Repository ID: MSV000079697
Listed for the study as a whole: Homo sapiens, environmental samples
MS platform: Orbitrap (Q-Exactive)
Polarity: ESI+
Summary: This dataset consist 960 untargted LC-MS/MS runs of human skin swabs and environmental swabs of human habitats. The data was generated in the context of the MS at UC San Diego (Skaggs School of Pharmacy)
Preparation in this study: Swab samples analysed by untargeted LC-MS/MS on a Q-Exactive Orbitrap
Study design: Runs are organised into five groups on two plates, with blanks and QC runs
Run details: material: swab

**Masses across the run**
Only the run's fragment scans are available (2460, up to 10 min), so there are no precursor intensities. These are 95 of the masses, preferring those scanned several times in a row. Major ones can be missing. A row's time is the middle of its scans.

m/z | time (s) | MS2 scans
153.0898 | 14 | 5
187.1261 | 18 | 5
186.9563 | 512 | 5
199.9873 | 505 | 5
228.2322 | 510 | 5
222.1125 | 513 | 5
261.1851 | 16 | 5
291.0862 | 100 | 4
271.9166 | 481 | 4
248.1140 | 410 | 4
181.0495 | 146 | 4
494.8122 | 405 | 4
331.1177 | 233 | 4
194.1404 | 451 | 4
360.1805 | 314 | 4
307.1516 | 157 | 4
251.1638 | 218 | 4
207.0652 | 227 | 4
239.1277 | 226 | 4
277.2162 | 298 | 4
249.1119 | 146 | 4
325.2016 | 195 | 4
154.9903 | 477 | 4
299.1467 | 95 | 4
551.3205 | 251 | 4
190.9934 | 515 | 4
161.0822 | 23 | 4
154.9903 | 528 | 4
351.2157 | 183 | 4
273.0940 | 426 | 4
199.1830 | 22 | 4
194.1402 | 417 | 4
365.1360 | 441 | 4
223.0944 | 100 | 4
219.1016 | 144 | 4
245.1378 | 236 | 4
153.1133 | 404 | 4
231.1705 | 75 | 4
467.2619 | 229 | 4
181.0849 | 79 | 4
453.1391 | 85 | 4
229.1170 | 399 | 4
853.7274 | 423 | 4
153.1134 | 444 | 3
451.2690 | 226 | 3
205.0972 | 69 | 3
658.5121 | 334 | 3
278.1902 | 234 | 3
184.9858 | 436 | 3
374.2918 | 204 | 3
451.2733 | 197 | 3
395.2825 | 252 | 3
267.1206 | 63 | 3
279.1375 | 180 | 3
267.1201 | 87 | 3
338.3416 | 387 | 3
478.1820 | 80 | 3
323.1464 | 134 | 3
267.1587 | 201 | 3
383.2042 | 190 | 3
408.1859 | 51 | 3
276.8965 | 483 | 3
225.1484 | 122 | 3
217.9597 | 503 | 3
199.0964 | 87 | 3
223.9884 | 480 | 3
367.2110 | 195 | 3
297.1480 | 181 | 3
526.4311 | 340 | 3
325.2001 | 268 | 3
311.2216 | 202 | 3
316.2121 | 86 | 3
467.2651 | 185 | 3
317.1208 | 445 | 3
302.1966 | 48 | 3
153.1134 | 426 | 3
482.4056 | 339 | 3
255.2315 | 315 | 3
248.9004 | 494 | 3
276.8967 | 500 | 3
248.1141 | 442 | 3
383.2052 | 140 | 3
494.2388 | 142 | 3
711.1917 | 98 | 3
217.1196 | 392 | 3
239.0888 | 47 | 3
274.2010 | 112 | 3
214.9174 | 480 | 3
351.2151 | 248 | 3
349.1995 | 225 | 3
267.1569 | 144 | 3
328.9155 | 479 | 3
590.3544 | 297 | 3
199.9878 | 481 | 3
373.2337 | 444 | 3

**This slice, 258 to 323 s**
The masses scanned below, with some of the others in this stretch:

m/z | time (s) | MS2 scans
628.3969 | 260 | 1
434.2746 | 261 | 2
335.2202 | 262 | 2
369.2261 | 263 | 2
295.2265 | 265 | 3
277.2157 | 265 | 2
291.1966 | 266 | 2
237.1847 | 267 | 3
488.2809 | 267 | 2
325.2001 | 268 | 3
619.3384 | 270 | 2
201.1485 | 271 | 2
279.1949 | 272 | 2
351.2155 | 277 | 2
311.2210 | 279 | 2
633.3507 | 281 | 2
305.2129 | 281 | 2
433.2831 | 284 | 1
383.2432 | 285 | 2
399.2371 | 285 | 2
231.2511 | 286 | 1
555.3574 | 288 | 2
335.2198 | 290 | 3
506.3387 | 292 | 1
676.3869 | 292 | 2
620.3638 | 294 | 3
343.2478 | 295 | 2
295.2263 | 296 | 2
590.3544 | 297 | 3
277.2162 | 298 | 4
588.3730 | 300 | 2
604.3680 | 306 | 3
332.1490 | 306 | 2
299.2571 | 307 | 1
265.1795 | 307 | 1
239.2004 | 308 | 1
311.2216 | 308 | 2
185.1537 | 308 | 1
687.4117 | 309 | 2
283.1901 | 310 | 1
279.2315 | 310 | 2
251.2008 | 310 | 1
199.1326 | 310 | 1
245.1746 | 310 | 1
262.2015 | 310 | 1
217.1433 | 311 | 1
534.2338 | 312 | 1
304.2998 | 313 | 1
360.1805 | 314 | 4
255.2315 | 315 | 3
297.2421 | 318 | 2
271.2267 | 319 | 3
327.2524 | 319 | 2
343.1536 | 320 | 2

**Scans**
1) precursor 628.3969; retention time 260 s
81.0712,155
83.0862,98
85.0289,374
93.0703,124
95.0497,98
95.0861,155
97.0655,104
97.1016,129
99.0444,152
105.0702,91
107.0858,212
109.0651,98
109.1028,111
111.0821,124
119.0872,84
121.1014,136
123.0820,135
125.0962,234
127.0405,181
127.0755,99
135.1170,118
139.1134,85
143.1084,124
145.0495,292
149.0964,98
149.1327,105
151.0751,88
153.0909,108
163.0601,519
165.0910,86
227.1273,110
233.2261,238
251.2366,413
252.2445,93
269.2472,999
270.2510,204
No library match. No confident formula. By mass alone: 149.1327 C11H17+, 149.0964 C10H13O+, 135.1170 C10H15+, 127.0755 C7H11O2+, 109.0651 C7H9O+, 107.0858 C8H11+, 105.0702 C8H9+, 99.0444 C5H7O2+, 97.1016 C7H13+, 97.0655 C6H9O+, 95.0861 C7H11+, 95.0497 C6H7O+, 93.0703 C7H9+, 85.0289 C4H5O2+, 83.0862 C6H11+.

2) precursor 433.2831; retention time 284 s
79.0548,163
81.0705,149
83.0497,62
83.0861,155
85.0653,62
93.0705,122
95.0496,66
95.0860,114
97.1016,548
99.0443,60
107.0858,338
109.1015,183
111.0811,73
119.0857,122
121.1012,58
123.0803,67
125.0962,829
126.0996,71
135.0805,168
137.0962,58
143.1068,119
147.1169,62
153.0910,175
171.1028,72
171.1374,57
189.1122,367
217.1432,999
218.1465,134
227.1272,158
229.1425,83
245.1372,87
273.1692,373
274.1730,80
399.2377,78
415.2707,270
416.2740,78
Possibly a dimer of the ion at 217.1432. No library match. No confident formula. By mass alone: 147.1169 C11H15+, 143.1068 C8H15O2+, 137.0962 C9H13O+, 119.0857 C9H11+, 111.0811 C7H11O+, 109.1015 C8H13+, 107.0858 C8H11+, 99.0443 C5H7O2+, 97.1016 C7H13+, 95.0860 C7H11+, 95.0496 C6H7O+, 93.0705 C7H9+, 85.0653 C5H9O+, 83.0861 C6H11+, 83.0497 C5H7O+, 81.0705 C6H9+, 79.0548 C6H7+.

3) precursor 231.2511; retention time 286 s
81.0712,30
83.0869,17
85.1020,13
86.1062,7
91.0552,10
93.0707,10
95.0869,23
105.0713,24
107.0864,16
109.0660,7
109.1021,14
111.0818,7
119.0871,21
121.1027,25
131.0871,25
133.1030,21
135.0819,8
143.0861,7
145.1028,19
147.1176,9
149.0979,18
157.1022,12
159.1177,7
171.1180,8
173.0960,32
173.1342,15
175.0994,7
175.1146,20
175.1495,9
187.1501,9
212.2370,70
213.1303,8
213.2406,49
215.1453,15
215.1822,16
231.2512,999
The ion is C14H32NO+. The selected precursor is its M+1 isotope peak.

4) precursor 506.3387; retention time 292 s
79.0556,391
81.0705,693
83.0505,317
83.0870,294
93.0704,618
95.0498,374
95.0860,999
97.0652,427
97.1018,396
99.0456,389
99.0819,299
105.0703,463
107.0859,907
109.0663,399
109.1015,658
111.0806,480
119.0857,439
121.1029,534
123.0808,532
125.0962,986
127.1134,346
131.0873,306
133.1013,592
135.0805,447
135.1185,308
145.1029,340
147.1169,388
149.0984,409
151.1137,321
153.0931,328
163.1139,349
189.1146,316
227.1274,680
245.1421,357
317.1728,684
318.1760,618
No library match. No confident formula. By mass alone: 147.1169 C11H15+, 133.1013 C10H13+, 119.0857 C9H11+, 111.0806 C7H11O+, 109.1015 C8H13+, 107.0859 C8H11+, 105.0703 C8H9+, 97.1018 C7H13+, 97.0652 C6H9O+, 95.0860 C7H11+, 95.0498 C6H7O+, 93.0704 C7H9+, 81.0705 C6H9+.

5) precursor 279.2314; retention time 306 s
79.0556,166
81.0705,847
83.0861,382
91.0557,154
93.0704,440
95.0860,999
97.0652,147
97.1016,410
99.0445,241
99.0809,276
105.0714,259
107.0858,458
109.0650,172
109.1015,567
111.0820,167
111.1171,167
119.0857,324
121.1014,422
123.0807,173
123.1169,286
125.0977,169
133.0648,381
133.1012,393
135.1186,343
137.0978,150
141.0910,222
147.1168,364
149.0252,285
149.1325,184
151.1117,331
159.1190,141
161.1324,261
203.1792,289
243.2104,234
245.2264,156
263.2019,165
The ion is C18H31O2+.
Peak formulas, by exact mass:
- 263.2019 = C17H27O2+ (loss of CH4)
- 243.2104 = C18H27+ (loss of 2 H2O)
- 203.1792 = C15H23+ (loss of C3H8O2)
- 161.1324 = C12H17+ (loss of C6H14O2)
- 151.1117 = C10H15O+ (loss of C8H16O)
- 149.1325 = C11H17+ (loss of C7H14O2)
- 147.1168 = C11H15+ (loss of C7H16O2)
- 141.0910 = C8H13O2+ (loss of C10H18)
- 133.1012 = C10H13+ (loss of C8H18O2)
- 133.0648 = C9H9O+
- 123.1169 = C9H15+ (loss of C9H16O2)
- 119.0857 = C9H11+ (loss of C9H20O2)
- 111.1171 = C8H15+ (loss of C10H16O2)
- 109.1015 = C8H13+ (loss of C10H18O2)
- 109.0650 = C7H9O+ (loss of C11H22O)
- 107.0858 = C8H11+ (loss of C10H20O2)
- 99.0809 = C6H11O+ (loss of C12H20O)
- 99.0445 = C5H7O2+ (loss of C13H24)
- 97.1016 = C7H13+ (loss of C11H18O2)
- 97.0652 = C6H9O+ (loss of C12H22O)
- 95.0860 = C7H11+ (loss of C11H20O2)
- 93.0704 = C7H9+ (loss of C11H22O2)
- 83.0861 = C6H11+ (loss of C12H20O2)
- 81.0705 = C6H9+ (loss of C12H22O2)

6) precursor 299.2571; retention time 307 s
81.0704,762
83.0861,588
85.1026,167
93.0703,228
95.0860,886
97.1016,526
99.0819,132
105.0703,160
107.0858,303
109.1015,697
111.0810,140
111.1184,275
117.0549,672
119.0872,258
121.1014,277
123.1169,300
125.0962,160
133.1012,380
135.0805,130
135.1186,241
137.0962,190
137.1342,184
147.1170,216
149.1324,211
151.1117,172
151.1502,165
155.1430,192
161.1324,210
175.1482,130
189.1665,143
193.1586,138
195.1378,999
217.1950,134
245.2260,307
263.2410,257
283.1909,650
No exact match. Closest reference: FA 18:2 ([M+H]+ 281.2475), shifted by +18.0106 (+H2O). Ion formula C18H35O3+. Treat the relationship as a lead only.
Peak formulas, by exact mass:
- 245.2260 = C18H29+ (loss of 3 H2O)
- 161.1324 = C12H17+
- 155.1430 = C10H19O+ (loss of C8H16O2)
- 151.1117 = C10H15O+
- 149.1324 = C11H17+
- 147.1170 = C11H15+
- 137.0962 = C9H13O+
- 133.1012 = C10H13+
- 123.1169 = C9H15+ (loss of C9H20O3)
- 111.0810 = C7H11O+ (loss of C11H24O2)
- 109.1015 = C8H13+ (loss of C10H22O3)
- 107.0858 = C8H11+
- 105.0703 = C8H9+
- 97.1016 = C7H13+
- 95.0860 = C7H11+
- 93.0703 = C7H9+
- 83.0861 = C6H11+
- 81.0704 = C6H9+

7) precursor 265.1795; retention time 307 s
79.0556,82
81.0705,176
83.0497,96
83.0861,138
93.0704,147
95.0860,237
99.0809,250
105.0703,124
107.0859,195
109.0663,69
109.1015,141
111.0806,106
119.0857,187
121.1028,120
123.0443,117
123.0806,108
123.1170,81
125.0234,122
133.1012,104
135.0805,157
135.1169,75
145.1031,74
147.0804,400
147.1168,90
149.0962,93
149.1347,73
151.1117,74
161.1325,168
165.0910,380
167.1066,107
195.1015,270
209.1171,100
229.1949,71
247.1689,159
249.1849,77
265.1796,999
The ion is C16H25O3+.
Peak formulas, by exact mass:
- 265.1796 = C16H25O3+ precursor
- 247.1689 = C16H23O2+ (loss of H2O)
- 209.1171 = C12H17O3+ (loss of C4H8)
- 195.1015 = C11H15O3+ (loss of C5H10)
- 167.1066 = C10H15O2+ (loss of C6H10O)
- 165.0910 = C10H13O2+ (loss of C6H12O)
- 161.1325 = C12H17+ (loss of C4H8O3)
- 151.1117 = C10H15O+ (loss of C6H10O2)
- 149.0962 = C10H13O+ (loss of C6H12O2)
- 147.1168 = C11H15+ (loss of C5H10O3)
- 147.0804 = C10H11O+ (loss of C6H14O2)
- 135.1169 = C10H15+ (loss of C6H10O3)
- 133.1012 = C10H13+ (loss of C6H12O3)
- 125.0234 = C6H5O3+ (loss of C10H20)
- 123.1170 = C9H15+ (loss of C7H10O3)
- 123.0443 = C7H7O2+ (loss of C9H18O)
- 119.0857 = C9H11+ (loss of C7H14O3)
- 111.0806 = C7H11O+ (loss of C9H14O2)
- 109.1015 = C8H13+ (loss of C8H12O3)
- 107.0859 = C8H11+ (loss of C8H14O3)
- 105.0703 = C8H9+ (loss of C8H16O3)
- 99.0809 = C6H11O+ (loss of C10H14O2)
- 95.0860 = C7H11+ (loss of C9H14O3)
- 93.0704 = C7H9+ (loss of C9H16O3)
- 83.0861 = C6H11+ (loss of C10H14O3)
- 83.0497 = C5H7O+ (loss of C11H18O2)
- 81.0705 = C6H9+ (loss of C10H16O3)

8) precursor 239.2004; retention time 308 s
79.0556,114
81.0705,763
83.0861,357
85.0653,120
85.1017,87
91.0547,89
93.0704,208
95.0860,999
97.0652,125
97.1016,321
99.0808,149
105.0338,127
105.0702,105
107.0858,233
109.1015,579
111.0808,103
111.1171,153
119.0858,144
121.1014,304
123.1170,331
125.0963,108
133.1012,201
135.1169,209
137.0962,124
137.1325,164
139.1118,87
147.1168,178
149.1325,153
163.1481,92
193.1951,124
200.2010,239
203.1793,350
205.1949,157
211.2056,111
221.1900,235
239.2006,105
The ion is C15H27O2+.
Peak formulas, by exact mass:
- 239.2006 = C15H27O2+ precursor
- 221.1900 = C15H25O+ (loss of H2O)
- 211.2056 = C14H27O+ (loss of CO)
- 203.1793 = C15H23+ (loss of 2 H2O)
- 193.1951 = C14H25+ (loss of CH2O2)
- 163.1481 = C12H19+ (loss of C3H8O2)
- 149.1325 = C11H17+ (loss of C4H10O2)
- 139.1118 = C9H15O+ (loss of C6H12O)
- 137.1325 = C10H17+ (loss of C5H10O2)
- 137.0962 = C9H13O+ (loss of C6H14O)
- 135.1169 = C10H15+ (loss of C5H12O2)
- 123.1170 = C9H15+ (loss of C6H12O2)
- 119.0858 = C9H11+
- 111.1171 = C8H15+ (loss of C7H12O2)
- 111.0808 = C7H11O+ (loss of C8H16O)
- 109.1015 = C8H13+ (loss of C7H14O2)
- 107.0858 = C8H11+ (loss of C7H16O2)
- 105.0702 = C8H9+
- 99.0808 = C6H11O+ (loss of C9H16O)
- 97.1016 = C7H13+ (loss of C8H14O2)
- 97.0652 = C6H9O+ (loss of C9H18O)
- 95.0860 = C7H11+ (loss of C8H16O2)
- 93.0704 = C7H9+ (loss of C8H18O2)
- 91.0547 = C7H7+
- 85.1017 = C6H13+ (loss of C9H14O2)
- 85.0653 = C5H9O+ (loss of C10H18O)
- 83.0861 = C6H11+ (loss of C9H16O2)
- 81.0705 = C6H9+ (loss of C9H18O2)

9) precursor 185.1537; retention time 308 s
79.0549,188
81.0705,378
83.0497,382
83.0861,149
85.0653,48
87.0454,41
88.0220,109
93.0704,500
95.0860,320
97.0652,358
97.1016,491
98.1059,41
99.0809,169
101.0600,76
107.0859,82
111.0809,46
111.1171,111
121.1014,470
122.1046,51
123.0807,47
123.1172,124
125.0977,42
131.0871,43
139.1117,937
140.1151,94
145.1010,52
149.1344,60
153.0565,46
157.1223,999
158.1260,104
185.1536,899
Likely formula C11H20O2 ([M+H]+, ion C11H21O2+).
Peak formulas, by exact mass:
- 185.1536 = C11H21O2+ precursor
- 157.1223 = C9H17O2+ (loss of C2H4)
- 139.1117 = C9H15O+ (loss of C2H6O)
- 123.1172 = C9H15+ (loss of C2H6O2)
- 111.1171 = C8H15+ (loss of C3H6O2)
- 111.0809 = C7H11O+ (loss of C4H10O)
- 107.0859 = C8H11+
- 101.0600 = C5H9O2+ (loss of C6H12)
- 99.0809 = C6H11O+ (loss of C5H10O)
- 97.1016 = C7H13+ (loss of C4H8O2)
- 97.0652 = C6H9O+ (loss of C5H12O)
- 95.0860 = C7H11+ (loss of C4H10O2)
- 93.0704 = C7H9+
- 85.0653 = C5H9O+ (loss of C6H12O)
- 83.0861 = C6H11+ (loss of C5H10O2)
- 83.0497 = C5H7O+ (loss of C6H14O)
- 81.0705 = C6H9+ (loss of C5H12O2)
- 79.0549 = C6H7+

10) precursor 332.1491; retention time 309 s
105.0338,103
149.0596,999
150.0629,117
C18H18O5, seen as [M+NH4]+; assigned to Diethylene glycol dibenzoate, O=C(OCCOCCOC(=O)c1ccccc1)c1ccccc1. Class: Benzene and substituted derivatives.
Peak formulas, by exact mass:
- 149.0596 = C9H9O2+ (loss of C9H13NO3)
- 105.0338 = C7H5O+ benzoyl
Possible structures for C18H18O5 [M+NH4]+ (probability):
- 97% Diethylene glycol dibenzoate, O=C(OCCOCCOC(=O)c1ccccc1)c1ccccc1
- 3% none of these

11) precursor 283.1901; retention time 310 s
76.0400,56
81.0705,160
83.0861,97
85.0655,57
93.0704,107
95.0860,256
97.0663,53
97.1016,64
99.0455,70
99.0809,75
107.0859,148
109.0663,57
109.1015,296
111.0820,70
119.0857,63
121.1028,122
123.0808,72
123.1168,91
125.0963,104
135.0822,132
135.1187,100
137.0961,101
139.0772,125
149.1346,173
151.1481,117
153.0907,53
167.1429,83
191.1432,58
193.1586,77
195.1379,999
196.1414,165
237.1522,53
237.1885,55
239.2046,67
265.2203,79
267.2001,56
Likely formula C16H26O4 ([M+H]+, ion C16H27O4+).
Peak formulas, by exact mass:
- 195.1379 = C12H19O2+ (loss of C4H8O2)
- 193.1586 = C13H21O+ (loss of C3H6O3)
- 191.1432 = C13H19O+ (loss of C3H8O3)
- 167.1429 = C11H19O+ (loss of C5H8O3)
- 153.0907 = C9H13O2+ (loss of C7H14O2)
- 151.1481 = C11H19+ (loss of C5H8O4)
- 137.0961 = C9H13O+ (loss of C7H14O3)
- 123.1168 = C9H15+ (loss of C7H12O4)
- 119.0857 = C9H11+ (loss of C7H16O4)
- 109.1015 = C8H13+ (loss of C8H14O4)
- 107.0859 = C8H11+ (loss of C8H16O4)
- 99.0809 = C6H11O+ (loss of C10H16O3)
- 97.1016 = C7H13+ (loss of C9H14O4)
- 95.0860 = C7H11+ (loss of C9H16O4)
- 93.0704 = C7H9+ (loss of C9H18O4)
- 85.0655 = C5H9O+ (loss of C11H18O3)
- 83.0861 = C6H11+
- 81.0705 = C6H9+

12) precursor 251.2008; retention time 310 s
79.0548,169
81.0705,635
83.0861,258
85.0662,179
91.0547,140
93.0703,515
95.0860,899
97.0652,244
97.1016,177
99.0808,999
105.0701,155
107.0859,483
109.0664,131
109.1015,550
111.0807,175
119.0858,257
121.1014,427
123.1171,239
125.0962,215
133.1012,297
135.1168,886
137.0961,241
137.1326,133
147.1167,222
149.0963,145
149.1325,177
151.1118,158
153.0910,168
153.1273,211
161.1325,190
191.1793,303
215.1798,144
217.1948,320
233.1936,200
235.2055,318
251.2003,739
The ion is C16H27O2+.
Peak formulas, by exact mass:
- 251.2003 = C16H27O2+ precursor
- 215.1798 = C16H23+ (loss of 2 H2O)
- 191.1793 = C14H23+ (loss of C2H4O2)
- 161.1325 = C12H17+ (loss of C4H10O2)
- 153.1273 = C10H17O+ (loss of C6H10O)
- 153.0910 = C9H13O2+ (loss of C7H14)
- 151.1118 = C10H15O+ (loss of C6H12O)
- 149.1325 = C11H17+ (loss of C5H10O2)
- 149.0963 = C10H13O+ (loss of C6H14O)
- 147.1167 = C11H15+ (loss of C5H12O2)
- 137.1326 = C10H17+ (loss of C6H10O2)
- 137.0961 = C9H13O+ (loss of C7H14O)
- 135.1168 = C10H15+ (loss of C6H12O2)
- 133.1012 = C10H13+ (loss of C6H14O2)
- 123.1171 = C9H15+ (loss of C7H12O2)
- 119.0858 = C9H11+ (loss of C7H16O2)
- 111.0807 = C7H11O+ (loss of C9H16O)
- 109.1015 = C8H13+ (loss of C8H14O2)
- 107.0859 = C8H11+ (loss of C8H16O2)
- 105.0701 = C8H9+ (loss of C8H18O2)
- 99.0808 = C6H11O+ (loss of C10H16O)
- 97.1016 = C7H13+ (loss of C9H14O2)
- 97.0652 = C6H9O+ (loss of C10H18O)
- 95.0860 = C7H11+ (loss of C9H16O2)
- 93.0703 = C7H9+ (loss of C9H18O2)
- 91.0547 = C7H7+ (loss of C9H20O2)
- 83.0861 = C6H11+ (loss of C10H16O2)
- 81.0705 = C6H9+ (loss of C10H18O2)
- 79.0548 = C6H7+ (loss of C10H20O2)

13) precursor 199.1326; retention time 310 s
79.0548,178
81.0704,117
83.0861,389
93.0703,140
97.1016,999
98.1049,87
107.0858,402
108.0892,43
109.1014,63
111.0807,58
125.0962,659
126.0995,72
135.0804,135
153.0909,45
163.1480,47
The ion is C11H19O3+.
Peak formulas, by exact mass:
- 153.0909 = C9H13O2+ (loss of C2H6O)
- 111.0807 = C7H11O+ (loss of C4H8O2)
- 109.1014 = C8H13+ (loss of C3H6O3)
- 107.0858 = C8H11+ (loss of C3H8O3)
- 97.1016 = C7H13+ (loss of C4H6O3)
- 93.0703 = C7H9+ (loss of C4H10O3)
- 83.0861 = C6H11+ (loss of C5H8O3)
- 81.0704 = C6H9+ (loss of C5H10O3)
- 79.0548 = C6H7+ (loss of C5H12O3)
Possible structures for C11H20O4 [M+H-H2O]+ (probability):
- 30% azelaic acid monoethyl ester, CCOC(=O)CCCCCCCC(=O)O
- 70% none of these

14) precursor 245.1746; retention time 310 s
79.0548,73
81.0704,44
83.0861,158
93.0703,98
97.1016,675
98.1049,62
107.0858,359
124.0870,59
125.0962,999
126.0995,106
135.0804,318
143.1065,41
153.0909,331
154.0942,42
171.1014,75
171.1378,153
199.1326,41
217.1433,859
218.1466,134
Neutral formula C13H24O4 ([M+H]+); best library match Diethyl azelate, SMILES CCOC(=O)CCCCCCCC(=O)OCC. Class: Lipids and lipid-like molecules > Fatty Acyls.
Peak formulas, by exact mass:
- 217.1433 = C11H21O4+ (loss of C2H4)
- 199.1326 = C11H19O3+ (loss of C2H6O)
- 171.1378 = C10H19O2+ (loss of C3H6O2)
- 171.1014 = C9H15O3+ (loss of C4H10O)
- 143.1065 = C8H15O2+ (loss of C5H10O2)
- 107.0858 = C8H11+
- 97.1016 = C7H13+ (loss of C6H12O4)
- 93.0703 = C7H9+
- 83.0861 = C6H11+ (loss of C7H14O4)
- 81.0704 = C6H9+ (loss of C7H16O4)

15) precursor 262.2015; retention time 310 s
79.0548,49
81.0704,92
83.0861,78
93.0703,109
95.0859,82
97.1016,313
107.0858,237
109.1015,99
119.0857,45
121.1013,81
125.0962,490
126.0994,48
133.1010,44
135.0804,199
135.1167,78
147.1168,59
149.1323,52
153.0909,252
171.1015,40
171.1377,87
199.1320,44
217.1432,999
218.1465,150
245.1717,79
Appears at about the same time as scan 14, and the two masses fit one molecule, C13H24O4, as [M+H]+ there and [M+NH4]+ here. Likely Diethyl azelate, CCOC(=O)CCCCCCCC(=O)OCC (C13H24O4, [M+NH4]+). Class: Fatty Acyls.
Peak formulas, by exact mass:
- 217.1432 = C11H21O4+ (loss of C2H7N)
- 199.1320 = C11H19O3+
- 171.1377 = C10H19O2+ (loss of C3H9NO2)
- 149.1323 = C11H17+
- 147.1168 = C11H15+
- 135.1167 = C10H15+
- 133.1010 = C10H13+
- 119.0857 = C9H11+
- 109.1015 = C8H13+
- 107.0858 = C8H11+
- 97.1016 = C7H13+ (loss of C6H15NO4)
- 95.0859 = C7H11+
- 93.0703 = C7H9+
- 83.0861 = C6H11+ (loss of C7H17NO4)
- 81.0704 = C6H9+
- 79.0548 = C6H7+
Possible structures for C13H24O4 [M+NH4]+ (probability):
- 74% Diethyl azelate, CCOC(=O)CCCCCCCC(=O)OCC
- 26% none of these

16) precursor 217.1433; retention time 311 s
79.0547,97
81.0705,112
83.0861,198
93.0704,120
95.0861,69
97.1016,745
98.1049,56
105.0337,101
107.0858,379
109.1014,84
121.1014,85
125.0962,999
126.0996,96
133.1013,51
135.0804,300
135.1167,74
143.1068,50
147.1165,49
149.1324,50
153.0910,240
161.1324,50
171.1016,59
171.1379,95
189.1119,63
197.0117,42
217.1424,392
The ion is C11H21O4+.
Peak formulas, by exact mass:
- 217.1424 = C11H21O4+ precursor
- 189.1119 = C9H17O4+ (loss of C2H4)
- 171.1379 = C10H19O2+ (loss of CH2O2)
- 171.1016 = C9H15O3+ (loss of C2H6O)
- 153.0910 = C9H13O2+
- 143.1068 = C8H15O2+ (loss of C3H6O2)
- 135.1167 = C10H15+
- 133.1013 = C10H13+
- 109.1014 = C8H13+ (loss of C3H8O4)
- 107.0858 = C8H11+
- 105.0337 = C7H5O+
- 97.1016 = C7H13+ (loss of C4H8O4)
- 95.0861 = C7H11+ (loss of C4H10O4)
- 93.0704 = C7H9+
- 83.0861 = C6H11+ (loss of C5H10O4)
- 81.0705 = C6H9+ (loss of C5H12O4)
- 79.0547 = C6H7+

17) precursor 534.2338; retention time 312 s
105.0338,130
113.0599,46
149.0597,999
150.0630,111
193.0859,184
Likely formula C27H32O10 ([M+NH4]+, ion C27H36NO10+).
Peak formulas, by exact mass:
- 193.0859 = C11H13O3+
- 149.0597 = C9H9O2+
- 113.0599 = C6H9O2+
- 105.0338 = C7H5O+
Possible structures for C27H32O10 [M+NH4]+ (probability):
- 20% O=C(CCCC(=O)OCCOCCOC(=O)c1ccccc1)OCCOCCOC(=O)c1ccccc1 (in silico)
- 80% none of these

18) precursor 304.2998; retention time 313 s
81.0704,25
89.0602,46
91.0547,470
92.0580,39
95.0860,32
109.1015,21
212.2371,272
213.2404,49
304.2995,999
[M]+ of C21H38N: Benzododecinium, CCCCCCCCCCCC[N+](C)(C)Cc1ccccc1, or an isomer much like it. Class: Benzene and substituted derivatives.
Peak formulas, by exact mass:
- 304.2995 = C21H38N+ precursor
- 212.2371 = C14H30N+ (loss of C7H8)
- 109.1015 = C8H13+ (loss of C13H25N)
- 95.0860 = C7H11+
- 91.0547 = C7H7+
- 81.0704 = C6H9+

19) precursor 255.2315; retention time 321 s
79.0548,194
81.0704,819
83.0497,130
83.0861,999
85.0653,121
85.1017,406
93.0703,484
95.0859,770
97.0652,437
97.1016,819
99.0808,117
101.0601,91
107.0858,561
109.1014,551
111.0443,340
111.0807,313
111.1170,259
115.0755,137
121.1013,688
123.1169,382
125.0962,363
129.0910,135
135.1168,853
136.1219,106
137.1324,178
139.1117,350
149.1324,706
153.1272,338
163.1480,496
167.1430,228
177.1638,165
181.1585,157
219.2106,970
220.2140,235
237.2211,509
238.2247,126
The ion is C16H31O2+. Class: Fatty Acyls.
Peak formulas, by exact mass:
- 237.2211 = C16H29O+ (loss of H2O)
- 219.2106 = C16H27+ (loss of 2 H2O)
- 181.1585 = C12H21O+ (loss of C4H10O)
- 177.1638 = C13H21+
- 167.1430 = C11H19O+ (loss of C5H12O)
- 153.1272 = C10H17O+ (loss of C6H14O)
- 139.1117 = C9H15O+ (loss of C7H16O)
- 137.1324 = C10H17+ (loss of C6H14O2)
- 135.1168 = C10H15+
- 129.0910 = C7H13O2+ (loss of C9H18)
- 123.1169 = C9H15+ (loss of C7H16O2)
- 115.0755 = C6H11O2+ (loss of C10H20)
- 111.1170 = C8H15+ (loss of C8H16O2)
- 111.0807 = C7H11O+ (loss of C9H20O)
- 109.1014 = C8H13+ (loss of C8H18O2)
- 107.0858 = C8H11+
- 101.0601 = C5H9O2+ (loss of C11H22)
- 99.0808 = C6H11O+ (loss of C10H20O)
- 97.1016 = C7H13+ (loss of C9H18O2)
- 97.0652 = C6H9O+ (loss of C10H22O)
- 95.0859 = C7H11+ (loss of C9H20O2)
- 93.0703 = C7H9+
- 85.1017 = C6H13+ (loss of C10H18O2)
- 85.0653 = C5H9O+ (loss of C11H22O)
- 83.0861 = C6H11+ (loss of C10H20O2)
- 83.0497 = C5H7O+ (loss of C11H24O)
- 81.0704 = C6H9+ (loss of C10H22O2)
- 79.0548 = C6H7+

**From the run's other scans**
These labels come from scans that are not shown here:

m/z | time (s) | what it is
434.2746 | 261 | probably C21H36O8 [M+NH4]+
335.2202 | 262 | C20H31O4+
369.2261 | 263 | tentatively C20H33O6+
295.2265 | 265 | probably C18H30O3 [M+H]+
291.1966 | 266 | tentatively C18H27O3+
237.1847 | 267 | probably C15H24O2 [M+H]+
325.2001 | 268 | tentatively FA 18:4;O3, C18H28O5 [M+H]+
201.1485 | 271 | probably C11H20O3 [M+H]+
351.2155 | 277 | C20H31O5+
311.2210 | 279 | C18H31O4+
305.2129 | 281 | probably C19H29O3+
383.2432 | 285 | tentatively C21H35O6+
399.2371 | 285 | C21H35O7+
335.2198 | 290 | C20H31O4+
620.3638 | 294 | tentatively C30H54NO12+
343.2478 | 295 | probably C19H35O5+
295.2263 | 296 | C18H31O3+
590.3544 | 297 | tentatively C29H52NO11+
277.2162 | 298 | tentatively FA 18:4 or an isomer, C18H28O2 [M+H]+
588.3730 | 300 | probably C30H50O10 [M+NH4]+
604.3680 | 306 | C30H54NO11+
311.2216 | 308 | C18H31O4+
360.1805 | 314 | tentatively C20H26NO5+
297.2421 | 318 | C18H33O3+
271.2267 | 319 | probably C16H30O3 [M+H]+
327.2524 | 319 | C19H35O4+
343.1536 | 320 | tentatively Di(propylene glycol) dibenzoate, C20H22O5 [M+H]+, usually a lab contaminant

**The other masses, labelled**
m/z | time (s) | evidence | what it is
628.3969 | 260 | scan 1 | unknown
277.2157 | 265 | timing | probably [M+H-H2O]+ of the molecule that gives 295.2265 (C18H30O3)
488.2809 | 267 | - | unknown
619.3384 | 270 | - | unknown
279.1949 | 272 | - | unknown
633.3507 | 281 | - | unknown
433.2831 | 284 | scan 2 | unknown
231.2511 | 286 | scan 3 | perhaps an isotope peak of C14H32NO+
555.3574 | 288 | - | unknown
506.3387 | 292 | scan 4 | unknown
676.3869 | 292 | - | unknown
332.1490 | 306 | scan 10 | Diethylene glycol dibenzoate, C18H18O5 [M+NH4]+, usually a lab contaminant
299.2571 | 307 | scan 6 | C18H35O3+
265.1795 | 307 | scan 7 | C16H25O3+
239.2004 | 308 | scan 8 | C15H27O2+
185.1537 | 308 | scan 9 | probably C11H20O2 [M+H]+
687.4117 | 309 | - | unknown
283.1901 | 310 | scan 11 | probably C16H26O4 [M+H]+
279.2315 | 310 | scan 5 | C18H31O2+
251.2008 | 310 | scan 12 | C16H27O2+
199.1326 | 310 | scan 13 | C11H19O3+
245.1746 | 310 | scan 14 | putatively Diethyl azelate, C13H24O4 [M+H]+, usually a lab contaminant
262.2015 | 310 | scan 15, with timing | probably [M+NH4]+ of the molecule that gives 245.1746 (putatively Diethyl azelate), usually a lab contaminant
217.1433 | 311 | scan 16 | C11H21O4+
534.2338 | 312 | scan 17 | probably C27H32O10 [M+NH4]+
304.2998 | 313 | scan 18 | Benzododecinium or an isomer, C21H38N [M]+, usually a lab contaminant
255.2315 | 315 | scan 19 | C16H31O2+

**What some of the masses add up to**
- At 265 s, 2 masses probably come from one molecule, C18H30O3: 295.2265 [M+H]+ and 277.2157 [M+H-H2O]+.
- At 310 s, 2 masses probably come from one molecule, putatively Diethyl azelate (C13H24O4), usually a lab contaminant: 245.1746 [M+H]+ and 262.2015 [M+NH4]+.